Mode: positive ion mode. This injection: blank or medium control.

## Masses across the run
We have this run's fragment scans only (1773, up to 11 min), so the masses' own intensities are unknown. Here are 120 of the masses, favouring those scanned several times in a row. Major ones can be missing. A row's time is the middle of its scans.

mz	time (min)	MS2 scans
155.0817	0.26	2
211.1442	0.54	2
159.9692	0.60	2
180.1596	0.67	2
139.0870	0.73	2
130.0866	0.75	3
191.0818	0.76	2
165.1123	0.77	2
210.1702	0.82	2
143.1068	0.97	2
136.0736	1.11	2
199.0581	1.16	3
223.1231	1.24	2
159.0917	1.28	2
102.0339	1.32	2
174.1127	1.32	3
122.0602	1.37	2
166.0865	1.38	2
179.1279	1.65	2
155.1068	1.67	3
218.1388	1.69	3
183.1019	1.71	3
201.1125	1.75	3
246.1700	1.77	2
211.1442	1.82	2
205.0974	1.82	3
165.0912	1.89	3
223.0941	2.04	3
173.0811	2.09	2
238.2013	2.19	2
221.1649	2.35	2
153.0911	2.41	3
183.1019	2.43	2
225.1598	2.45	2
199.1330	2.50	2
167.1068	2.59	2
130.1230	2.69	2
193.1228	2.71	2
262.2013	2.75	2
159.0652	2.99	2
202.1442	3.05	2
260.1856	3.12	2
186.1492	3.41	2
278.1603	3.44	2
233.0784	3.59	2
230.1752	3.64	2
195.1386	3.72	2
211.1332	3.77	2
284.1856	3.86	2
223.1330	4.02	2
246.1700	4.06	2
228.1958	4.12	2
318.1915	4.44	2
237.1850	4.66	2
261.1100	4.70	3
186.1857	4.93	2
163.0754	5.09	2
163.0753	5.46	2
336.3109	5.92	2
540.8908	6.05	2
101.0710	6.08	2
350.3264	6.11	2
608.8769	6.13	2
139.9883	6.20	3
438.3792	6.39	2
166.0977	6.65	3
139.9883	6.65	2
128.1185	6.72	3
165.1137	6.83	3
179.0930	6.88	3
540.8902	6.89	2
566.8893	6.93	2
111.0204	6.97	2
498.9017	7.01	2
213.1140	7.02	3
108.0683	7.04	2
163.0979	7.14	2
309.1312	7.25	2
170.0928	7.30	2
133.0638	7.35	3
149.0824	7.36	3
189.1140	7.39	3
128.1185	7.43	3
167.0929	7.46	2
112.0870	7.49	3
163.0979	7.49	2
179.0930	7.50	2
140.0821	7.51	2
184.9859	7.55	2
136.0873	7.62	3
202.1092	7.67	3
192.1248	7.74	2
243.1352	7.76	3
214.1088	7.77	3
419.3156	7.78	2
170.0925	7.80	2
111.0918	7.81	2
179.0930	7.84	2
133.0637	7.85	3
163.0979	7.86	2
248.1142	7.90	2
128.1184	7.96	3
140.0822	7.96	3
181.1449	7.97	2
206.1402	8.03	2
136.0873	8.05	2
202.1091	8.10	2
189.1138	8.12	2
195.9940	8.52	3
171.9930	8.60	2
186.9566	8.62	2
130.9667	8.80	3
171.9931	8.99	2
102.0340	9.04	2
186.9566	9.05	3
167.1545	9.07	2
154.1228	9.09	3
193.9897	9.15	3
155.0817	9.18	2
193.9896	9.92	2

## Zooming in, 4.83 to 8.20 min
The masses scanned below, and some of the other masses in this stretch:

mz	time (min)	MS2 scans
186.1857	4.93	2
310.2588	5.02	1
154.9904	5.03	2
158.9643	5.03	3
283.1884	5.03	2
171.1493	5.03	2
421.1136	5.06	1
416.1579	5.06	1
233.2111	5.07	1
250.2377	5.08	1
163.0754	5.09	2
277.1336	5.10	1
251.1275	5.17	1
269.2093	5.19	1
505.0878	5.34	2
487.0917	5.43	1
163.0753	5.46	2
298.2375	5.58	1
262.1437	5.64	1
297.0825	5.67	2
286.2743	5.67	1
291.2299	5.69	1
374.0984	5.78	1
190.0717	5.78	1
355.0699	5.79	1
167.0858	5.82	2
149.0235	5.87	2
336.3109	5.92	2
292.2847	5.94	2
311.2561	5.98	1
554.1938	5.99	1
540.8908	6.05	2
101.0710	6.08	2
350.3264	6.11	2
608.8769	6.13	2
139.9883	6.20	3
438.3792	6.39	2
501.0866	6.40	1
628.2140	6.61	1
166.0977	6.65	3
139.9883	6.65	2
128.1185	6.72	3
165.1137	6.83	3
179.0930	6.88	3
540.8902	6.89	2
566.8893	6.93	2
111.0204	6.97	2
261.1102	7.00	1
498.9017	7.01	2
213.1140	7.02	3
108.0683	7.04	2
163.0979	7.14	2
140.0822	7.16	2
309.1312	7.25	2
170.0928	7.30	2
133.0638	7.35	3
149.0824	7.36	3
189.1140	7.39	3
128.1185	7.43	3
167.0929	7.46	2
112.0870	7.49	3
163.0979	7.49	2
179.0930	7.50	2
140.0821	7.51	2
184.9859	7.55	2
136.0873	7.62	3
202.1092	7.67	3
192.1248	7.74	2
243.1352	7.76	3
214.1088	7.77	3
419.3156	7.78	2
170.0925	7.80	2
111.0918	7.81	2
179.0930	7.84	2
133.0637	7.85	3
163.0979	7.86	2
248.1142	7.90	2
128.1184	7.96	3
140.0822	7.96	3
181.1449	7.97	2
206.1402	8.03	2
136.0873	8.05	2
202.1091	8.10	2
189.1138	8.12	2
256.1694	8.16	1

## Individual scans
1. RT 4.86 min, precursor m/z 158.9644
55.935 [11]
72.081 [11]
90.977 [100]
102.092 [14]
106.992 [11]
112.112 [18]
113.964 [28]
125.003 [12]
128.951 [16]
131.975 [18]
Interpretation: Likely salt cluster ion. A better scan would help confirm this.

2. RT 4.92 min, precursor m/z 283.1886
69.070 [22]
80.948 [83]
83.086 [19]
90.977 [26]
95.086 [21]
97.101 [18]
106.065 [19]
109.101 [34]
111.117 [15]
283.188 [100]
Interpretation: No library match. Formula: undetermined. Fragments with one fitting formula: 111.117 C8H15+, 106.065 C7H8N+, 97.101 C7H13+, 83.086 C6H11+, 69.070 C5H9+.

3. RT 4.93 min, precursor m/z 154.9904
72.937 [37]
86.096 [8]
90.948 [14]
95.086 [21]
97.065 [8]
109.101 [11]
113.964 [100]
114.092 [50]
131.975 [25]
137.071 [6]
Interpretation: Reads as iron adduct ion (FeC4H7N2O+).

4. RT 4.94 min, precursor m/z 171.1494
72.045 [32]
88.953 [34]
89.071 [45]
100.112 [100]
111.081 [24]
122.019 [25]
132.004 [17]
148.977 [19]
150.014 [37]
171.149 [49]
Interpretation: C9H19N2O+; most likely C9H18N2O as [M+H]+. No structure assigned.
Peaks:
  m/z 72.045 C3H6NO+ (C6H13N lost)
  m/z 89.071 C3H9N2O+ (C6H10 lost)
  m/z 100.112 C6H14N+ (C3H5NO lost)
  m/z 111.081 C7H11O+ (C2H8N2 lost)
  m/z 171.149 precursor

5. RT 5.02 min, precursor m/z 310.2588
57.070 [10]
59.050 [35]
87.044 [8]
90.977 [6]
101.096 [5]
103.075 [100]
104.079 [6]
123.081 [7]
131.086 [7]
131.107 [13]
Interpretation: C15H36NO5+; most likely C15H32O5 as [M+NH4]+. No structure assigned.
Chance of each structure for C15H32O5 [M+NH4]+:
  CCCCOCCOCCOCOCCOCCCC (in silico), p=19%
  not listed, p=81%
Peaks:
  m/z 57.070 C4H9+
  m/z 59.050 C3H7O+
  m/z 87.044 C4H7O2+
  m/z 101.096 C6H13O+
  m/z 103.075 C5H11O2+
  m/z 123.081 C8H11O+
  m/z 131.086 C10H11+
  m/z 131.107 C7H15O2+

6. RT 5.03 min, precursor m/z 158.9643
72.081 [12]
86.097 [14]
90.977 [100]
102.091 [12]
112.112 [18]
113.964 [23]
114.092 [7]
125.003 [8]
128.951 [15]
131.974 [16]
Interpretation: Likely salt cluster ion. A better scan would help confirm this.

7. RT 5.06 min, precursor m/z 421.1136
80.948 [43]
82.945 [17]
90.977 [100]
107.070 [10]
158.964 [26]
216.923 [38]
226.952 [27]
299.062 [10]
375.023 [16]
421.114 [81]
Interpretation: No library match. Formula: undetermined. Fragments with one fitting formula: 107.070 C4H11O3+.

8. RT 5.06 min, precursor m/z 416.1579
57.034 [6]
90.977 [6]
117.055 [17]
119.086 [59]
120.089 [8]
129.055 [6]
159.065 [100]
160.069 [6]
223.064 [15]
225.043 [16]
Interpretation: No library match. Formula: undetermined. Fragments with one fitting formula: 129.055 C6H9O3+, 119.086 C9H11+, 117.055 C5H9O3+, 57.034 C3H5O+.

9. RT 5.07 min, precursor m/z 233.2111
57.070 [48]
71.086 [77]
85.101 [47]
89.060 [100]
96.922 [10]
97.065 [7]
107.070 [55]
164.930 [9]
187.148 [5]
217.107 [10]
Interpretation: [M+H]+ of C13H28O3; best candidate, uncertain: 2-(2-nonoxyethoxy)ethanol, CCCCCCCCCOCCOCCO.
Chance of each structure for C13H28O3 [M+H]+:
  2-(2-nonoxyethoxy)ethanol, CCCCCCCCCOCCOCCO, p=56%
  2-[2-(7-methyloctoxy)ethoxy]ethanol, CC(C)CCCCCCOCCOCCO, p=4%
  not listed, p=40%
Peaks:
  m/z 57.070 C4H9+ (C9H20O3 lost)
  m/z 71.086 C5H11+ (C8H18O3 lost)
  m/z 85.101 C6H13+ (C7H16O3 lost)
  m/z 97.065 C6H9O+
  m/z 107.070 C4H11O3+ (C9H18 lost)

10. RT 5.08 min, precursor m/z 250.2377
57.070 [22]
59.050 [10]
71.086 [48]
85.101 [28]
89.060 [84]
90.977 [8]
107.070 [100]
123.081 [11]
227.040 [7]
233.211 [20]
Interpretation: Elutes with scan 9, and together they fit one molecule, C13H28O3, as [M+H]+ there and [M+NH4]+ here. The ion is then C13H32NO3+.
Chance of each structure for C13H28O3 [M+NH4]+:
  2-(2-nonoxyethoxy)ethanol, CCCCCCCCCOCCOCCO, p=41%
  2-[2-(7-methyloctoxy)ethoxy]ethanol, CC(C)CCCCCCOCCOCCO, p=9%
  2-[2-(6-methyloctoxy)ethoxy]ethanol, CCC(C)CCCCCOCCOCCO, p=4%
  not listed, p=46%
Peaks:
  m/z 57.070 C4H9+
  m/z 59.050 C3H7O+
  m/z 71.086 C5H11+
  m/z 85.101 C6H13+
  m/z 107.070 C4H11O3+ (C9H21N lost)
  m/z 233.211 C13H29O3+ (NH3 lost)

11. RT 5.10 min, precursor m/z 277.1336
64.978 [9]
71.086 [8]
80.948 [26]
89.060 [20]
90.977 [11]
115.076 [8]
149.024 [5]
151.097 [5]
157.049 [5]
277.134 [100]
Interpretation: Ion formula probably C18H17N2O+.

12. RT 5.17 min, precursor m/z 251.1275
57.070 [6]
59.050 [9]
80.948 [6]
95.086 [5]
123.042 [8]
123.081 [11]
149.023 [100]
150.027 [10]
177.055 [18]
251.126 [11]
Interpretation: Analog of Dibutyl phthalate (CCCCOC(=O)c1ccccc1C(=O)OCCCC); mass difference -28.0313, -C2H4. So [M+H]+ of C14H18O4. The link is tentative.
Peaks:
  m/z 95.086 C7H11+ (C7H8O4 lost)
  m/z 123.081 C8H11O+ (C6H8O3 lost)
  m/z 149.023 C8H5O3+ (C6H14O lost)
  m/z 177.055 C10H9O3+ (C4H10O lost)
  m/z 251.126 precursor

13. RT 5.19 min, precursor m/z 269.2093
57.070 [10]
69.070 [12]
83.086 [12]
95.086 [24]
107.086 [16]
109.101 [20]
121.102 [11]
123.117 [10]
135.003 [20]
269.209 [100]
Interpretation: C14H30NaO3+; most likely C14H30O3 as [M+Na]+. No structure assigned. This ion alone may not settle the call.
Peaks:
  m/z 57.070 C4H9+
  m/z 69.070 C5H9+
  m/z 83.086 C6H11+
  m/z 95.086 C7H11+
  m/z 107.086 C8H11+
  m/z 109.101 C8H13+
  m/z 121.102 C9H13+
  m/z 123.117 C9H15+
  m/z 269.209 precursor

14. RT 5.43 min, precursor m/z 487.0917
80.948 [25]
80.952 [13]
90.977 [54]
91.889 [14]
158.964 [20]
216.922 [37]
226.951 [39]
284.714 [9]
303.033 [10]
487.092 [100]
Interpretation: Likely inorganic or metal-containing ion.

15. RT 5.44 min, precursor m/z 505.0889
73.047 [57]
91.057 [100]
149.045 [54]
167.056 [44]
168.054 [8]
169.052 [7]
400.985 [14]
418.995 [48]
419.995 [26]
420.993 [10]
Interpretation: Likely siloxane background ion.

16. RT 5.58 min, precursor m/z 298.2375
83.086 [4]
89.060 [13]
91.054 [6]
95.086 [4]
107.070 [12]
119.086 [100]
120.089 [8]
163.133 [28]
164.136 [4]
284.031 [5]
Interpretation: C17H32NO3+; most likely C17H28O3 as [M+NH4]+. No structure assigned.
Chance of each structure for C17H28O3 [M+NH4]+:
  CCCCOCCOCCOC(C)(C)c1ccccc1 (in silico), p=14%
  not listed, p=86%
Peaks:
  m/z 83.086 C6H11+
  m/z 91.054 C7H7+
  m/z 107.070 C4H11O3+ (C13H21N lost)
  m/z 119.086 C9H11+
  m/z 163.133 C8H19O3+ (C9H13N lost)

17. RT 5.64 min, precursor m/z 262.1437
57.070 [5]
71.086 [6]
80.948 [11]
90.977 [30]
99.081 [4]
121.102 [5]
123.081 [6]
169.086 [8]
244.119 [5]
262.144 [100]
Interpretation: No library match. Formula: undetermined. Fragments with one fitting formula: 123.081 C8H11O+, 121.102 C9H13+, 99.081 C6H11O+, 71.086 C5H11+, 57.070 C4H9+.

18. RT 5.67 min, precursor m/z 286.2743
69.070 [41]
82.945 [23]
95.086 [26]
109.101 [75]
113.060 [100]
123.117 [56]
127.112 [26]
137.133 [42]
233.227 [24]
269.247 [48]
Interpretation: C17H36NO2+; most likely C17H32O2 as [M+NH4]+. No structure assigned.
Peaks:
  m/z 69.070 C5H9+
  m/z 95.086 C7H11+
  m/z 109.101 C8H13+
  m/z 113.060 C6H9O2+
  m/z 123.117 C9H15+
  m/z 127.112 C8H15O+ (C9H21NO lost)
  m/z 137.133 C10H17+
  m/z 233.227 C17H29+ (2 H2O + NH3 lost)
  m/z 269.247 C17H33O2+ (NH3 lost)

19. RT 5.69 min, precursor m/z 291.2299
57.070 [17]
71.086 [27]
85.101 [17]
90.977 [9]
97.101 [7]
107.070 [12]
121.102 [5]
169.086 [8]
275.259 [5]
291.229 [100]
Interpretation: Appears at about the same time as scan 18, and the two masses fit one molecule, C17H32O2, as [M+NH4]+ there and [M+Na]+ here. So this ion is probably C17H32NaO2+.
Peaks:
  m/z 57.070 C4H9+
  m/z 71.086 C5H11+
  m/z 85.101 C6H13+
  m/z 97.101 C7H13+ (C10H19NaO2 lost)
  m/z 121.102 C9H13+
  m/z 291.229 precursor

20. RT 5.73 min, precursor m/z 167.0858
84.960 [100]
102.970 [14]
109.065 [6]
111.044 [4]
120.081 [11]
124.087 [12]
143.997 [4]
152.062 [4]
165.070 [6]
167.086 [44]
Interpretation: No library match. Formula: undetermined.

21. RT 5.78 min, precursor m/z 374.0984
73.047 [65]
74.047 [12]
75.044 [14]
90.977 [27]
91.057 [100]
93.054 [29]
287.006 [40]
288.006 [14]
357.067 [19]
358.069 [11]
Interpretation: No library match. Formula: undetermined. Fragments with one fitting formula: 93.054 C3H9O3+, 75.044 C3H7O2+.

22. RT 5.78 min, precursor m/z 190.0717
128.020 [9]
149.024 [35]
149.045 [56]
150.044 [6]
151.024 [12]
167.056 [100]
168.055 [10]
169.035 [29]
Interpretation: Likely siloxane background ion.

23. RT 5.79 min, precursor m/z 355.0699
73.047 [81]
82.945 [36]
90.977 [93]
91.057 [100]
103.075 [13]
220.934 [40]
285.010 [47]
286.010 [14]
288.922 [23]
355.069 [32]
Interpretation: Likely inorganic or metal-containing ion.

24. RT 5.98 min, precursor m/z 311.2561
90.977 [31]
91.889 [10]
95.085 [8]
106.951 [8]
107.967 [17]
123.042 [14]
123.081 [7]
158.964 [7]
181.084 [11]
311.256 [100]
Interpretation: Composition C17H36NaO3+; not identified further. This ion alone may not settle the call.

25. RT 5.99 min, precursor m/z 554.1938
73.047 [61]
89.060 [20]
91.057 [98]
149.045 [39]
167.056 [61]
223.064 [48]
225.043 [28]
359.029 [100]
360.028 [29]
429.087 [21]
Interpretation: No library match. Formula: undetermined. Fragments with one fitting formula: 89.060 C4H9O2+. Possible markers: 89.060 (polyethylene glycol unit).

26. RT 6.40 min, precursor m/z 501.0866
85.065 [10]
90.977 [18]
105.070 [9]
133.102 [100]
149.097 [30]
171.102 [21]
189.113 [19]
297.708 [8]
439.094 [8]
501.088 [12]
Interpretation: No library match. Formula: undetermined. Fragments with one fitting formula: 171.102 C9H15O3+, 149.097 C10H13O+, 133.102 C10H13+, 105.070 C8H9+, 85.065 C5H9O+.

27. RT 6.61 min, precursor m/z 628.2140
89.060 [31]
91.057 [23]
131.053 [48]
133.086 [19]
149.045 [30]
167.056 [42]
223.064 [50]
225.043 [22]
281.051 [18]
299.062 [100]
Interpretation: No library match. Formula: undetermined. Fragments with one fitting formula: 133.086 C6H13O3+, 89.060 C4H9O2+. Possible markers: 133.086 (polyethylene glycol unit), 89.060 (polyethylene glycol unit).

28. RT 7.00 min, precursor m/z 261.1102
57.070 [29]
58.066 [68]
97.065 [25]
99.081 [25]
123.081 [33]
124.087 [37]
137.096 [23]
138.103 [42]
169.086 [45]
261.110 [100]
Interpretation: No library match. Formula: undetermined. Fragments with one fitting formula: 138.103 C7H12N3+, 137.096 C9H13O+, 123.081 C8H11O+, 99.081 C6H11O+, 97.065 C6H9O+, 58.066 C3H8N+, 57.070 C4H9+.

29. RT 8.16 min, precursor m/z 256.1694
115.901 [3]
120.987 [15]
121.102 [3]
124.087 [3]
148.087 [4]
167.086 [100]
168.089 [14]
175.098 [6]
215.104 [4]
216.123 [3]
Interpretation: Ion formula probably C17H22NO+.
Peaks:
  m/z 167.086 C13H11+ (C4H11NO lost)

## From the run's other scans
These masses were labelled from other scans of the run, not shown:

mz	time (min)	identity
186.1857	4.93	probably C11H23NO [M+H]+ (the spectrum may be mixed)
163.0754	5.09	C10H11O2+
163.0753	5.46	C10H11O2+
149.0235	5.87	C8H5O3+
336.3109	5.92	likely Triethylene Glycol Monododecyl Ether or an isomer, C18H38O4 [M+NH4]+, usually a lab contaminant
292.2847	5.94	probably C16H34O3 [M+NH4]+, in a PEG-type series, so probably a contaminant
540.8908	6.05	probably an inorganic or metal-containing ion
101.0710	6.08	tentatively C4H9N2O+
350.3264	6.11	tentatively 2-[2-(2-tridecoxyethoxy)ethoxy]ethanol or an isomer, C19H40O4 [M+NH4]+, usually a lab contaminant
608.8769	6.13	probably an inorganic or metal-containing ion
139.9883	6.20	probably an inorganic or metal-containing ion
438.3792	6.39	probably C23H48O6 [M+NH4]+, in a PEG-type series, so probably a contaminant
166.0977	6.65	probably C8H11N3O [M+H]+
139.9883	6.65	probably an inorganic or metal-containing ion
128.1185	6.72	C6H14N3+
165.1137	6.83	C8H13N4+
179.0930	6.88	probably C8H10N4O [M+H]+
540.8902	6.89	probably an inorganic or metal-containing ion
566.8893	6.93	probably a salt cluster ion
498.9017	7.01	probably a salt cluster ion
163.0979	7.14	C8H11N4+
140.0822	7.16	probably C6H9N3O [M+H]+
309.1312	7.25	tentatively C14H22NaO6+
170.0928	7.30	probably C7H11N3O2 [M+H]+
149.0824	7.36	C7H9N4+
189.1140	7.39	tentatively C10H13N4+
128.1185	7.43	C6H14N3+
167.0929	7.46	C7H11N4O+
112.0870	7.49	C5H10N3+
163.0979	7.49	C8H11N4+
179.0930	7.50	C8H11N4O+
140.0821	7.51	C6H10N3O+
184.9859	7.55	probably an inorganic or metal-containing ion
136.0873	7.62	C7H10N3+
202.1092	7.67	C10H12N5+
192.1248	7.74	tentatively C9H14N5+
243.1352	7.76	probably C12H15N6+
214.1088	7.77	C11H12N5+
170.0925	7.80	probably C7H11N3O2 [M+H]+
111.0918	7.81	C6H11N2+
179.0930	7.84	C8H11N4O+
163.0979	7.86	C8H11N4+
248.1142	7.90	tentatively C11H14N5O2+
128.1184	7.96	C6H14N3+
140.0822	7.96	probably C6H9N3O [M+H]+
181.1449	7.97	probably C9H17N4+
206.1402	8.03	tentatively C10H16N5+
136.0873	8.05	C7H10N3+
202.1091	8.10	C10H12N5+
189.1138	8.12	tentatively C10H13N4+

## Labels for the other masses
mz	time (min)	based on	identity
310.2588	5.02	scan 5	probably C15H32O5 [M+NH4]+
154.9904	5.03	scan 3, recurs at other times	probably an iron adduct ion (perhaps background, or a peak's tail)
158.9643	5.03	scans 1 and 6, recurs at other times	probably a salt cluster ion (perhaps background, or a peak's tail)
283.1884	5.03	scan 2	not assigned
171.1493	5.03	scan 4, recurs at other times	probably C9H18N2O [M+H]+ (perhaps background, or a peak's tail)
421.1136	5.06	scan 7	not assigned
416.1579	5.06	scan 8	not assigned
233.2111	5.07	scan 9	tentatively 2-(2-nonoxyethoxy)ethanol, C13H28O3 [M+H]+, usually a lab contaminant
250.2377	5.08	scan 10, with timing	probably [M+NH4]+ of the molecule that gives 233.2111 (tentatively 2-(2-nonoxyethoxy)ethanol), usually a lab contaminant
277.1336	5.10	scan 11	tentatively C18H17N2O+
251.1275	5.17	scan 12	probably C14H18O4 [M+H]+
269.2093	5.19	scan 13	probably C14H30O3 [M+Na]+
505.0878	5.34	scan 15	probably a siloxane background ion
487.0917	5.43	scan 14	probably an inorganic or metal-containing ion
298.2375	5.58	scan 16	probably C17H28O3 [M+NH4]+
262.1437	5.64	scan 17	not assigned
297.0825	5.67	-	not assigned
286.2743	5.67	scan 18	probably C17H32O2 [M+NH4]+
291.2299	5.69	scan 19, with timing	probably [M+Na]+ of the molecule that gives 286.2743 (C17H32O2)
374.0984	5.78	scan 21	not assigned
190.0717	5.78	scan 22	probably a siloxane background ion
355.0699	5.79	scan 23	probably an inorganic or metal-containing ion
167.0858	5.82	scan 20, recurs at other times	not assigned (perhaps background, or a peak's tail)
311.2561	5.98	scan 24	probably C17H36NaO3+
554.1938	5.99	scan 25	not assigned
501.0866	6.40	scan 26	not assigned
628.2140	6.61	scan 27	not assigned
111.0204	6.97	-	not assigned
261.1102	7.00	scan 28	not assigned
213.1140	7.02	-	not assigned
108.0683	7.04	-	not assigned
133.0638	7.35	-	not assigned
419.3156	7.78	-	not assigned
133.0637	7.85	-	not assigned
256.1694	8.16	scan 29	tentatively C17H22NO+

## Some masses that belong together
- At 5.07 min, 2 masses probably come from one molecule, tentatively 2-(2-nonoxyethoxy)ethanol (C13H28O3), usually a lab contaminant: 233.2111 [M+H]+ and 250.2377 [M+NH4]+.
- At 5.67 min, 2 masses probably come from one molecule, C17H32O2: 286.2743 [M+NH4]+ and 291.2299 [M+Na]+.